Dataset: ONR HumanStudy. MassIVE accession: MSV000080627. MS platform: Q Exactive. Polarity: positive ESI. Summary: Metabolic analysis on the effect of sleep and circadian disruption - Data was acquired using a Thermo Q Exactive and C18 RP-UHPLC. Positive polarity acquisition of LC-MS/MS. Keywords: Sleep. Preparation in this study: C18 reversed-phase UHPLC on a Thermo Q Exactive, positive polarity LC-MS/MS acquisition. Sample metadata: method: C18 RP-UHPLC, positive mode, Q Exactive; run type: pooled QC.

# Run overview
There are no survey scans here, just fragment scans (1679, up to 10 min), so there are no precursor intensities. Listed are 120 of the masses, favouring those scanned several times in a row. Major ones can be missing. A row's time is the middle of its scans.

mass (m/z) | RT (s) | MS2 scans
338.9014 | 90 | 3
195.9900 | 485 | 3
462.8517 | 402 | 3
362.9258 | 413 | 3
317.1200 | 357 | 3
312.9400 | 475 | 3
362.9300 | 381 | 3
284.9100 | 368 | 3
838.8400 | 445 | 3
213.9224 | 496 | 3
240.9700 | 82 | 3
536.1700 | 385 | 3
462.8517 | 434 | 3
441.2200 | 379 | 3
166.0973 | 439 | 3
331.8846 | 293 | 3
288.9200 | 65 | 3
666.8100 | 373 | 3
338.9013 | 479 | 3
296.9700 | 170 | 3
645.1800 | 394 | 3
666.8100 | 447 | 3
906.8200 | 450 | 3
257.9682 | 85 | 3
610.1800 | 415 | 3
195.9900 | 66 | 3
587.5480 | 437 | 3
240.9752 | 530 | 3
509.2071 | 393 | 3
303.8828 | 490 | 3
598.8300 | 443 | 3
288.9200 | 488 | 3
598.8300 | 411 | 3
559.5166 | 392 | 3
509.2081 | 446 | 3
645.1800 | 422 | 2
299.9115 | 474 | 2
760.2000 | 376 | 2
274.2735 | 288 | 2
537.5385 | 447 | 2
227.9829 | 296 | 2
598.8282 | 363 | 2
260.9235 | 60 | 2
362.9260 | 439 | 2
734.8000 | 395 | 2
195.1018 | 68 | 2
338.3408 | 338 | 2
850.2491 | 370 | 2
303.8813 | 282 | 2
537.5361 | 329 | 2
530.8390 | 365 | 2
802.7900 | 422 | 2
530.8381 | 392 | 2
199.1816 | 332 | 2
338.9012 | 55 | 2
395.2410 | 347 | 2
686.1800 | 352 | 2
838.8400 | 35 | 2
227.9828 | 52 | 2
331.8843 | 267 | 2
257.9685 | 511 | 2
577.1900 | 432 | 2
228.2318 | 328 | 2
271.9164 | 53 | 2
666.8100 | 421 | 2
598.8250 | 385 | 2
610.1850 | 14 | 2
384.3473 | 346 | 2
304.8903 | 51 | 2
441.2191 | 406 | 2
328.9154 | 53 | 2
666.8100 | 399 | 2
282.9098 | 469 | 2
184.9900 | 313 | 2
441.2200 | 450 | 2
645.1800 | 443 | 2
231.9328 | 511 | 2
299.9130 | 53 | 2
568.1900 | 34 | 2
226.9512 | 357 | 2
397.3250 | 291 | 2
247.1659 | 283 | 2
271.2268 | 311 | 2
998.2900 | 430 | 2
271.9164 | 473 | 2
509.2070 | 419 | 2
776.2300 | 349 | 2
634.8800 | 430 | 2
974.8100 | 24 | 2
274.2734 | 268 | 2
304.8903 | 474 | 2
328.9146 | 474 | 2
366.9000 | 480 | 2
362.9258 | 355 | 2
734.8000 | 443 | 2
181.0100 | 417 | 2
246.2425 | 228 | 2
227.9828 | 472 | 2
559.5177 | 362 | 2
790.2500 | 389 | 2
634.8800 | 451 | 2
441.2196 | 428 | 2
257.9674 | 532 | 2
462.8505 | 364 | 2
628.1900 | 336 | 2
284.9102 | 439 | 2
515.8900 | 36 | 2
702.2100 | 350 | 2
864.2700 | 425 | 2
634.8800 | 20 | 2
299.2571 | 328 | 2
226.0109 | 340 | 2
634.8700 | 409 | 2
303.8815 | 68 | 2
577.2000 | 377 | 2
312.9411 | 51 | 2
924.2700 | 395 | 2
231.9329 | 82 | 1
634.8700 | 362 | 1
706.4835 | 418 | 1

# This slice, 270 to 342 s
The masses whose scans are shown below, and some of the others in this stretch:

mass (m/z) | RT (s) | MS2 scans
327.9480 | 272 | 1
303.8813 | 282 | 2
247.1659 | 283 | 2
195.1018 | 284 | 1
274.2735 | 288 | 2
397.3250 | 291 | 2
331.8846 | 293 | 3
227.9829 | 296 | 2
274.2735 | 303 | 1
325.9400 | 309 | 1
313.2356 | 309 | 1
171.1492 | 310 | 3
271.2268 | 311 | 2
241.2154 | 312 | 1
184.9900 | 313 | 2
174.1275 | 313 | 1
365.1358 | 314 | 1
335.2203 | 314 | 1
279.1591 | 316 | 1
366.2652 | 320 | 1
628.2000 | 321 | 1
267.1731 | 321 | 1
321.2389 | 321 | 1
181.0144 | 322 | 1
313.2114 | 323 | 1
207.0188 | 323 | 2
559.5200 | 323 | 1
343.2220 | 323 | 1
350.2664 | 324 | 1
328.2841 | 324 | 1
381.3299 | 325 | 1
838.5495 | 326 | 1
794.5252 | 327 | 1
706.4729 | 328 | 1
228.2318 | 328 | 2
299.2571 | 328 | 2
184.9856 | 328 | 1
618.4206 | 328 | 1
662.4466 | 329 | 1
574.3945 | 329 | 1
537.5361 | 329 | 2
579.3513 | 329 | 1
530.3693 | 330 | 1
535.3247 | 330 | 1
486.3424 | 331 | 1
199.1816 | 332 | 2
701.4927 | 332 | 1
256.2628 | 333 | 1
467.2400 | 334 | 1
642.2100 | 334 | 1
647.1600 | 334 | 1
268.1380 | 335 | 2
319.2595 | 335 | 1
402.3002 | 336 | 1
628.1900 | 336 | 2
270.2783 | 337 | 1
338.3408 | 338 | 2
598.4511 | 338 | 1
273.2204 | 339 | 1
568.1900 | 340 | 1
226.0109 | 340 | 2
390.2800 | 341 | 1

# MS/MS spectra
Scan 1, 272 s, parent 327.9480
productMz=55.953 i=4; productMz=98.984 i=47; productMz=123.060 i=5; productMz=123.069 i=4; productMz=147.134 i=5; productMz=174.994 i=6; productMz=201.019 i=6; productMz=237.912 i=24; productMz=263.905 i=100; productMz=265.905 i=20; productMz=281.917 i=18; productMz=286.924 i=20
Likely inorganic or metal-containing ion. Confidence 0.80.

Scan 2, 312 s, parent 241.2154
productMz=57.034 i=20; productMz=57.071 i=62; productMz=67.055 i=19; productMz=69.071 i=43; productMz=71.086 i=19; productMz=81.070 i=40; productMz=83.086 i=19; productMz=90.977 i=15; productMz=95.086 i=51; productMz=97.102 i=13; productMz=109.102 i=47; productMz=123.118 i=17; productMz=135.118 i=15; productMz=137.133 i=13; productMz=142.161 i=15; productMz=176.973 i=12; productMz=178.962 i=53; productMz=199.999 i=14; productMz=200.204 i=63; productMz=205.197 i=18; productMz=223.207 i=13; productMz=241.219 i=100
No confident formula. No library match.

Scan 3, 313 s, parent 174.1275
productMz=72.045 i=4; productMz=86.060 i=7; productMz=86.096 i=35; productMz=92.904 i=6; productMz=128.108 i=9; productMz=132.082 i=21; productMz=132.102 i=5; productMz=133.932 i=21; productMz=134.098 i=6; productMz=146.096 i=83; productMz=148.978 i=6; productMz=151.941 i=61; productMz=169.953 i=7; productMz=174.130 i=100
Neutral losses: C2H4 to 146.096. No confident formula. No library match.

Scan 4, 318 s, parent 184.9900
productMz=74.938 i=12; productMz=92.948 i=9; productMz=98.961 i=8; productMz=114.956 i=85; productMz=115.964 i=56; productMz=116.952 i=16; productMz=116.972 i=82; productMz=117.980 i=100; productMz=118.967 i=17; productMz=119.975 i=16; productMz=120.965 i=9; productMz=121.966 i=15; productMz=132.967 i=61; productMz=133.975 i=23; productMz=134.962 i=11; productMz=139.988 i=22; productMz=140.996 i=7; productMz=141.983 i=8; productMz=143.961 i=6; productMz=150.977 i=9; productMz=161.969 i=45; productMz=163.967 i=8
Likely inorganic or metal-containing ion. Confidence 0.80.

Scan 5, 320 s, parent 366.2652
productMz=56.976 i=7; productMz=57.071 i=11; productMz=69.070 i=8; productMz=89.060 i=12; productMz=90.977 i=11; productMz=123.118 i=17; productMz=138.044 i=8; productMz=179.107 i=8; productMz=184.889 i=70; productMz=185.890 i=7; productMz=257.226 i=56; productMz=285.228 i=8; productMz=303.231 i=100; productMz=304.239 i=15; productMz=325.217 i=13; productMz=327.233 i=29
Ion C21H36NO4+, likely [M+NH4]+ of C21H32O4; structure open. Confidence 0.96.
Assigned peaks: 57.071 C4H9+; 69.070 C5H9+; 123.118 C9H15+; 179.107 C11H15O2+; 257.226 C19H29+; 303.231 C20H31O2+

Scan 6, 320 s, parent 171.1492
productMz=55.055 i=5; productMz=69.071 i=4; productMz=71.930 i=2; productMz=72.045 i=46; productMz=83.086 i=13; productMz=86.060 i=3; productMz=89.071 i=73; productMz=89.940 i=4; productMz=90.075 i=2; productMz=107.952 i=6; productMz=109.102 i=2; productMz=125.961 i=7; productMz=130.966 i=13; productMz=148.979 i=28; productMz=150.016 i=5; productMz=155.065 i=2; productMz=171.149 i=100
[M+H]+ of C9H18N2O; best candidate, uncertain: 3-Cyclohexyl-1,1-dimethylurea, CN(C)C(=O)NC1CCCCC1. Confidence 0.58.
Chance of each structure for C9H18N2O [M+H]+: 3-Cyclohexyl-1,1-dimethylurea, CN(C)C(=O)NC1CCCCC1 (0.58); not listed (0.42)
Assigned peaks: 55.055 C4H7+; 69.071 C5H9+; 72.045 C3H6NO+; 83.086 C6H11+; 86.060 C4H8NO+; 89.071 C3H9N2O+; 171.149 C9H19N2O+ (precursor)

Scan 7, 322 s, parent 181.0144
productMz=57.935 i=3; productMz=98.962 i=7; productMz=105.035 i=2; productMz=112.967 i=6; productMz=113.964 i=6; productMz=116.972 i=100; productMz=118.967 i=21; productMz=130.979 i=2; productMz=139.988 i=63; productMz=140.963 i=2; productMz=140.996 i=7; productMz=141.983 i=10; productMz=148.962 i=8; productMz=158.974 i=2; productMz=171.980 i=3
Likely inorganic or metal-containing ion. Confidence 0.80.

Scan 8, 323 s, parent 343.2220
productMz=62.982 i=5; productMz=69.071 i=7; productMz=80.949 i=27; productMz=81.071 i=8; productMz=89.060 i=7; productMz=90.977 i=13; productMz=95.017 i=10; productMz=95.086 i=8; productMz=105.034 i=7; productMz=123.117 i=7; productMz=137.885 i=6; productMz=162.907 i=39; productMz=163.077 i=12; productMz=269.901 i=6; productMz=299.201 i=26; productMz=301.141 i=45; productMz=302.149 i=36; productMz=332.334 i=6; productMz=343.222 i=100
Best ion formula, uncertain: C20H32NaO3+. Another ion of the same compound would help confirm this. Some main peaks are unassigned, so the spectrum may be mixed.

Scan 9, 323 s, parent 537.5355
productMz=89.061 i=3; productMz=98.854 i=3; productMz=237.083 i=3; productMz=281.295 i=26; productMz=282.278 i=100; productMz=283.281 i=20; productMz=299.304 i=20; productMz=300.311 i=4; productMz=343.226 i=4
[M+H]+ of C34H68N2O2; a weak lead is N-[2-(hexadecanoylamino)ethyl]hexadecanamide, CCCCCCCCCCCCCCCC(=O)NCCNC(=O)CCCCCCCCCCCCCCC or something close to it. Confidence 0.68. Class: Fatty Acyls.
Assigned peaks: 281.295 C18H37N2+; 282.278 C18H36NO+; 299.304 C18H39N2O+

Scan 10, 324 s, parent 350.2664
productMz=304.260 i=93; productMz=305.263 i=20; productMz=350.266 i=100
The ion is C19H37NNaO3+. Another ion of the same compound would help confirm this. Confidence 0.98.
Assigned peaks: 304.260 C18H35NNaO+; 350.266 C19H37NNaO3+ (precursor)

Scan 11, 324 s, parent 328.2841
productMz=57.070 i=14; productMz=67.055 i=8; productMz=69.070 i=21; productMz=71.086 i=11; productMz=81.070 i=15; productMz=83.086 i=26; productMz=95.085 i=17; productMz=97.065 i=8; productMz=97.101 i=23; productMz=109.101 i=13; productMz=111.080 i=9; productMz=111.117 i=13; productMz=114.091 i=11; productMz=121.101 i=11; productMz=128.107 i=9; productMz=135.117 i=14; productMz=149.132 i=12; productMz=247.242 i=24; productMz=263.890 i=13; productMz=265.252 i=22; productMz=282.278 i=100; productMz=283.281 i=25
The ion is C19H38NO3+. Confidence 1.00.
Assigned peaks: 57.070 C4H9+; 67.055 C5H7+; 69.070 C5H9+; 71.086 C5H11+; 81.070 C6H9+; 83.086 C6H11+; 95.085 C7H11+; 97.065 C6H9O+; 97.101 C7H13+; 109.101 C8H13+; 111.080 C7H11O+; 111.117 C8H15+; 114.091 C6H12NO+; 121.101 C9H13+; 128.107 C7H14NO+; 135.117 C10H15+; 149.132 C11H17+; 247.242 C18H31+; 265.252 C18H33O+; 282.278 C18H36NO+

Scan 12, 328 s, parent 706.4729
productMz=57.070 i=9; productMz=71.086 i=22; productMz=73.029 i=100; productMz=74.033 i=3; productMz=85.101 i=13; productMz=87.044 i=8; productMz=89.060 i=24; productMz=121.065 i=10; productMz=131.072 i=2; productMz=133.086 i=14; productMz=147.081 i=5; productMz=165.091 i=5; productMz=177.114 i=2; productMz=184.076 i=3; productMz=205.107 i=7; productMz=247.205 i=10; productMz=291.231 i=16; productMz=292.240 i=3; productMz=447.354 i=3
Ion C36H68NO12+, likely [M+NH4]+ of C36H64O12; structure open. Confidence 0.92.
Chance of each structure for C36H64O12 [M+NH4]+: CCCCCCCCCc1ccc(OCCOCCOCCOCCOCCOCCOCCOCCOCCOCCOC=O)cc1 (in silico) (0.15); CCCCCCCCCc1ccc(OCCOCCOCCOCCOCCOCCOCCOCCOCCOCC(=O)OC)cc1 (0.08); CCCCCCCCCc1ccc(OCCOCCOCCOCCOCCOCCOCCOCCOCCOCCC(=O)O)cc1 (0.07); not listed (0.70)
Assigned peaks: 57.070 C4H9+; 71.086 C5H11+; 73.029 C3H5O2+; 85.101 C6H13+; 87.044 C4H7O2+; 89.060 C4H9O2+; 121.065 C8H9O+; 133.086 C6H13O3+; 147.081 C10H11O+; 165.091 C10H13O2+; 205.107 C9H17O5+; 247.205 C17H27O+; 291.231 C19H31O2+

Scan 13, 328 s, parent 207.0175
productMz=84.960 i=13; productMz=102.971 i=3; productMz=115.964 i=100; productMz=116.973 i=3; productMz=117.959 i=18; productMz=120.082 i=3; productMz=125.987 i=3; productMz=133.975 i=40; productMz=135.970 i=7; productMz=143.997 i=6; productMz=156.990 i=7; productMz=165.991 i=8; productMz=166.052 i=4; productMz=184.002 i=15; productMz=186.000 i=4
Likely inorganic or metal-containing ion. Confidence 0.80.

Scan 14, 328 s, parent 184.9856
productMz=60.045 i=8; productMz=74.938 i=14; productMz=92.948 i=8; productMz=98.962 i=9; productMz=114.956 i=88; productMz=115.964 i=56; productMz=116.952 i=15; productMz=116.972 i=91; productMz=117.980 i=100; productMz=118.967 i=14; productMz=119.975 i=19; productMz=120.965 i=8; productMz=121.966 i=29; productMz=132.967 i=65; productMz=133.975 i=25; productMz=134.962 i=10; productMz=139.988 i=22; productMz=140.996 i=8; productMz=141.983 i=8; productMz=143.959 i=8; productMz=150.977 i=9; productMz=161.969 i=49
Likely inorganic or metal-containing ion. Confidence 0.80.

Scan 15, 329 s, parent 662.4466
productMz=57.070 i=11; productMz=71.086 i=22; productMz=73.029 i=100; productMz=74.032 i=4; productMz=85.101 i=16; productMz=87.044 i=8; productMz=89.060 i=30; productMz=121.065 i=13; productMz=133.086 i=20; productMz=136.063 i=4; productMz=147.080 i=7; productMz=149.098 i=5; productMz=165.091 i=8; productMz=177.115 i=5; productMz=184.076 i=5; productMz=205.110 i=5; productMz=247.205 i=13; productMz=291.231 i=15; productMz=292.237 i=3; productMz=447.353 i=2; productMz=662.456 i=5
Ion C34H64NO11+, likely [M+NH4]+ of C34H60O11; structure open. Confidence 0.89. Class: Benzene and substituted derivatives.
Chance of each structure for C34H60O11 [M+NH4]+: CCCCCCCCCc1ccc(OCCOCCOCCOCCOCCOCCOCCOCCOCCOC=O)cc1 (in silico) (0.14); CCCCCCCCCc1ccc(OCCOCCOCCOCCOCCOCCOCCOCCOCCC(=O)O)cc1 (0.13); CCCCCCCCCc1ccc(OCCOCCOCCOCCOCCOCCOCCOCCOCC(=O)OC)cc1 (0.05); not listed (0.68)
Assigned peaks: 57.070 C4H9+; 71.086 C5H11+; 73.029 C3H5O2+; 85.101 C6H13+; 87.044 C4H7O2+; 89.060 C4H9O2+; 121.065 C8H9O+; 133.086 C6H13O3+; 147.080 C10H11O+; 165.091 C10H13O2+; 184.076 C12H10NO+; 247.205 C17H27O+; 291.231 C19H31O2+

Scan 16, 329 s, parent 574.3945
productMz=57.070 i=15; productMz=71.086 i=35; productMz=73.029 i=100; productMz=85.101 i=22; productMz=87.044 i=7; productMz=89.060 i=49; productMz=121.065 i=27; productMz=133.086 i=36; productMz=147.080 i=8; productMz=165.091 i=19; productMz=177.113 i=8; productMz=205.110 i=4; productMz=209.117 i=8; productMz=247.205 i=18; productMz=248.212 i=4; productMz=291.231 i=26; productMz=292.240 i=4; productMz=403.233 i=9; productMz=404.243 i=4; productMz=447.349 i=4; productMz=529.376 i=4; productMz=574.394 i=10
[M+NH4]+ of C30H52O9; a weak lead is CCCCCCCCCc1ccc(OCCOCCOCCOCCOCCOCCOCCC(=O)O)cc1 or something close to it. Confidence 0.52.
Chance of each structure for C30H52O9 [M+NH4]+: CCCCCCCCCc1ccc(OCCOCCOCCOCCOCCOCCOCCC(=O)O)cc1 (0.21); CCCCCCCCCc1ccc(OCCOCCOCCOCCOCCOCCOCCOC=O)cc1 (in silico) (0.05); not listed (0.74)
Assigned peaks: 57.070 C4H9+; 71.086 C5H11+; 73.029 C3H5O2+; 85.101 C6H13+; 87.044 C4H7O2+; 89.060 C4H9O2+; 121.065 C8H9O+; 133.086 C6H13O3+; 147.080 C10H11O+; 165.091 C10H13O2+; 177.113 C8H17O4+; 209.117 C12H17O3+; 247.205 C17H27O+; 291.231 C19H31O2+; 403.233 C20H35O8+; 447.349 C28H47O4+; 529.376 C29H53O8+; 574.394 C30H56NO9+ (precursor)

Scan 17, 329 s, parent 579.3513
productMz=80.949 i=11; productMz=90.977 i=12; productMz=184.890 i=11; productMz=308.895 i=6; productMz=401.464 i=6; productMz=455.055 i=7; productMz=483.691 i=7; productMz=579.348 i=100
Comes out with scan 16, and the two masses fit one molecule, C30H52O9, as [M+NH4]+ there and [M+Na]+ here. So this ion is probably C30H52NaO9+.

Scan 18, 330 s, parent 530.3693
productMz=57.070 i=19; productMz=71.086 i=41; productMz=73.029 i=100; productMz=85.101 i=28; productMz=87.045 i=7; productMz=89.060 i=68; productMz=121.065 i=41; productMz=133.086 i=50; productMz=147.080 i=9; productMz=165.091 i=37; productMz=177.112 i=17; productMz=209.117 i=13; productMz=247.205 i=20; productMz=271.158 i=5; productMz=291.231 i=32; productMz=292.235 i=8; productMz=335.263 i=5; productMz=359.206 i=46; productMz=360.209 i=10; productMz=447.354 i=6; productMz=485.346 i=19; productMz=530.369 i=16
[M+NH4]+ of C28H48O8; a weak lead is CCCCCCCCc1ccc(OCCOCCOCCOCCOCCOCCOCC=O)cc1 or something close to it. Confidence 0.51.
Assigned peaks: 57.070 C4H9+; 71.086 C5H11+; 73.029 C3H5O2+; 85.101 C6H13+; 87.045 C4H7O2+; 121.065 C8H9O+; 147.080 C10H11O+; 165.091 C10H13O2+; 209.117 C12H17O3+; 247.205 C17H27O+; 291.231 C19H31O2+; 359.206 C18H31O7+; 485.346 C27H49O7+; 530.369 C28H52NO8+ (precursor)

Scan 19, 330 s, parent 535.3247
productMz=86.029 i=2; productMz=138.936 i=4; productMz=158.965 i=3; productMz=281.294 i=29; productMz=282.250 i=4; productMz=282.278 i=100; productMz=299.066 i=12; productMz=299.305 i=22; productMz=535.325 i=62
Appears at about the same time as scan 18, and together they fit one molecule, C28H48O8, as [M+NH4]+ there and [M+Na]+ here. The ion is then C28H48NaO8+.

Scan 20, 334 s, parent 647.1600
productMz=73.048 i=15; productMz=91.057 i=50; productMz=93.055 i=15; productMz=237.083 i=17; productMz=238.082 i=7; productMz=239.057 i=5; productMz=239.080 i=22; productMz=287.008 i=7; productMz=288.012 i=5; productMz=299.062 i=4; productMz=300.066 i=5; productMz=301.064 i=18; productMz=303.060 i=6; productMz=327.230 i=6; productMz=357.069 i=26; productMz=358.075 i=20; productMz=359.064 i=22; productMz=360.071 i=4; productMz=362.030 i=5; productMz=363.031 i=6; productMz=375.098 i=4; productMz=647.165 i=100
No confident formula. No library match.

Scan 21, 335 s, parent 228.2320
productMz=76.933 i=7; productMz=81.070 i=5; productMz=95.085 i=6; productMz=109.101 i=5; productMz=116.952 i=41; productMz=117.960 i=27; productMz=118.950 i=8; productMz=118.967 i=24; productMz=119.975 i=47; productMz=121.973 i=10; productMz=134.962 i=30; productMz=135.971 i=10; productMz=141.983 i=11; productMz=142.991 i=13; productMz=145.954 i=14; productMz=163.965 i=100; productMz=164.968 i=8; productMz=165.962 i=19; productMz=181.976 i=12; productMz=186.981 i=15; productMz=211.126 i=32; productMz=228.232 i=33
The ion is C14H30NO+. A better scan would help confirm this. Some main peaks are unassigned, so the spectrum may be mixed.

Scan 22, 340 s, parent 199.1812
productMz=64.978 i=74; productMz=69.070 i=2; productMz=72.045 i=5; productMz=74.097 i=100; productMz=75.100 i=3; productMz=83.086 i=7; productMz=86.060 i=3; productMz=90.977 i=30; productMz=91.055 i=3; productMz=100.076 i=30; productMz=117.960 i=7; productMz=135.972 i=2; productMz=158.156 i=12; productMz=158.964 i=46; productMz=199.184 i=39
Best ion formula, uncertain: C11H23N2O+. This spectrum alone may not be enough to confirm it.

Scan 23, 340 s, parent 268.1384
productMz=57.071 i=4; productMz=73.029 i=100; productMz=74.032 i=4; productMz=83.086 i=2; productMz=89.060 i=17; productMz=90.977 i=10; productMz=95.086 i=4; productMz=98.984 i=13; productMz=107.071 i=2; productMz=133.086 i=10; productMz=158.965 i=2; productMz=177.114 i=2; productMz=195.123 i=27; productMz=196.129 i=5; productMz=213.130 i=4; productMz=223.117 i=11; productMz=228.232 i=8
Best ion formula, uncertain: C10H22NO7+. Confidence 0.59.
Chance of each structure for C10H18O7 [M+NH4]+: 2-[2-[2-(2-formyloxyethoxy)ethoxy]ethoxy]ethyl formate, O=COCCOCCOCCOCCOC=O (0.11); not listed (0.89)
Assigned peaks: 57.071 C4H9+; 73.029 C3H5O2+; 89.060 C4H9O2+; 95.086 C7H11+; 133.086 C6H13O3+; 195.123 C8H19O5+; 223.117 C9H19O6+

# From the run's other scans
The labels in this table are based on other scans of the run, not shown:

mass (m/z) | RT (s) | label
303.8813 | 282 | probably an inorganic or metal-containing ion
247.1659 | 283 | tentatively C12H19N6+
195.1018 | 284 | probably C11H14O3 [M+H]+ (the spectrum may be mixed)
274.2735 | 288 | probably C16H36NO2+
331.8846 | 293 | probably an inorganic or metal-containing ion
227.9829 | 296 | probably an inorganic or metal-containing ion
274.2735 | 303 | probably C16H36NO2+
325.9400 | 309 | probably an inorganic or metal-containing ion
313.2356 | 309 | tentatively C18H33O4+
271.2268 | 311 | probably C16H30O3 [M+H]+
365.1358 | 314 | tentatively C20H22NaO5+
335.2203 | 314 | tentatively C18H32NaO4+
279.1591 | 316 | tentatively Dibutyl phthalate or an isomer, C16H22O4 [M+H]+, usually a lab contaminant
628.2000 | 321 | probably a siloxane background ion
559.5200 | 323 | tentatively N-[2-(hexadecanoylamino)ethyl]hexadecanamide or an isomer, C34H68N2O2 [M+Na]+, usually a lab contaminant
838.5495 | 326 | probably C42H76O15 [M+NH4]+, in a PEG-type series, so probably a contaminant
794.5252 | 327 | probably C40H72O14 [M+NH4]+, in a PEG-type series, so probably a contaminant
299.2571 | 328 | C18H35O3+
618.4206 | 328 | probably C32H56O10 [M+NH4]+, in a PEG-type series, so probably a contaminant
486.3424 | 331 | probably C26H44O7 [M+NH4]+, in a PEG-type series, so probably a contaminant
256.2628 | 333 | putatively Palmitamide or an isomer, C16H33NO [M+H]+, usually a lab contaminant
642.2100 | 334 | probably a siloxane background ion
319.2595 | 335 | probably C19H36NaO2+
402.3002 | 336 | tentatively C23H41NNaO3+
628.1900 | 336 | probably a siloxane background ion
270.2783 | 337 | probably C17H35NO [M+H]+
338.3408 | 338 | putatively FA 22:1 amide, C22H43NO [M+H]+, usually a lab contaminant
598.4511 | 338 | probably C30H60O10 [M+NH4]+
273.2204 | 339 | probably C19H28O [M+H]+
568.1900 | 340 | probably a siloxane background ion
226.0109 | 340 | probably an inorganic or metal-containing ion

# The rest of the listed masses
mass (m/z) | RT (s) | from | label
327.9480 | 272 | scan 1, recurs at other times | probably an inorganic or metal-containing ion (perhaps background, or a peak's tail)
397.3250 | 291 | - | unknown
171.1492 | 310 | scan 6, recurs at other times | tentatively 3-Cyclohexyl-1,1-dimethylurea, C9H18N2O [M+H]+ (perhaps background, or a peak's tail)
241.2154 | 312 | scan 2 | unknown
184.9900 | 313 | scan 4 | probably an inorganic or metal-containing ion
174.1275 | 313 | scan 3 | unknown
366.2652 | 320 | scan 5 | probably C21H32O4 [M+NH4]+
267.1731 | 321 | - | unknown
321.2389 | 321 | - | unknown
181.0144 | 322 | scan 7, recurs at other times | probably an inorganic or metal-containing ion (perhaps background, or a peak's tail)
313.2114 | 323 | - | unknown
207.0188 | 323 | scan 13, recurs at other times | probably an inorganic or metal-containing ion (perhaps background, or a peak's tail)
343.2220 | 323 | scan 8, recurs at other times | tentatively C20H32NaO3+ (the spectrum may be mixed) (perhaps background, or a peak's tail)
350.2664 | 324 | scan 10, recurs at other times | probably C19H37NNaO3+ (perhaps background, or a peak's tail)
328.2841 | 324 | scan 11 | C19H38NO3+
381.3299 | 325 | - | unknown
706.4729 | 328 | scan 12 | probably C36H64O12 [M+NH4]+, in a PEG-type series, so probably a contaminant
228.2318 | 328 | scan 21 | probably C14H30NO+ (the spectrum may be mixed)
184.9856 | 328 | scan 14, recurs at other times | probably an inorganic or metal-containing ion (perhaps background, or a peak's tail)
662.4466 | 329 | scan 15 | probably C34H60O11 [M+NH4]+, in a PEG-type series, so probably a contaminant
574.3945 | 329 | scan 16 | tentatively CCCCCCCCCc1ccc(OCCOCCOCCOCCOCCOCCOCCC(=O)O)cc1 or an isomer, C30H52O9 [M+NH4]+, usually a lab contaminant
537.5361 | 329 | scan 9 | tentatively N-[2-(hexadecanoylamino)ethyl]hexadecanamide or an isomer, C34H68N2O2 [M+H]+, usually a lab contaminant
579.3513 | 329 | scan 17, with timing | probably [M+Na]+ of the molecule that gives 574.3945 (C30H52O9), usually a lab contaminant
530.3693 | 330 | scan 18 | tentatively CCCCCCCCc1ccc(OCCOCCOCCOCCOCCOCCOCC=O)cc1 or an isomer, C28H48O8 [M+NH4]+, usually a lab contaminant
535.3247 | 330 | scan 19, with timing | probably [M+Na]+ of the molecule that gives 530.3693 (tentatively CCCCCCCCc1ccc(OCCOCCOCCOCCOCCOCCOCC=O)cc1 or an isomer), usually a lab contaminant
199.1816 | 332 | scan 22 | tentatively C11H23N2O+
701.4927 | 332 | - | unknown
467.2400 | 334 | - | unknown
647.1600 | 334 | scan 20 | unknown
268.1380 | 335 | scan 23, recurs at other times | tentatively C10H22NO7+ (perhaps background, or a peak's tail)
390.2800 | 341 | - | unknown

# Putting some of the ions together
- At 329 s, 2 masses probably come from one molecule, tentatively CCCCCCCCCc1ccc(OCCOCCOCCOCCOCCOCCOCCC(=O)O)cc1 or an isomer (C30H52O9), usually a lab contaminant: 574.3945 [M+NH4]+ and 579.3513 [M+Na]+.
- At 330 s, 2 masses probably come from one molecule, tentatively CCCCCCCCc1ccc(OCCOCCOCCOCCOCCOCCOCC=O)cc1 or an isomer (C28H48O8), usually a lab contaminant: 530.3693 [M+NH4]+ and 535.3247 [M+Na]+.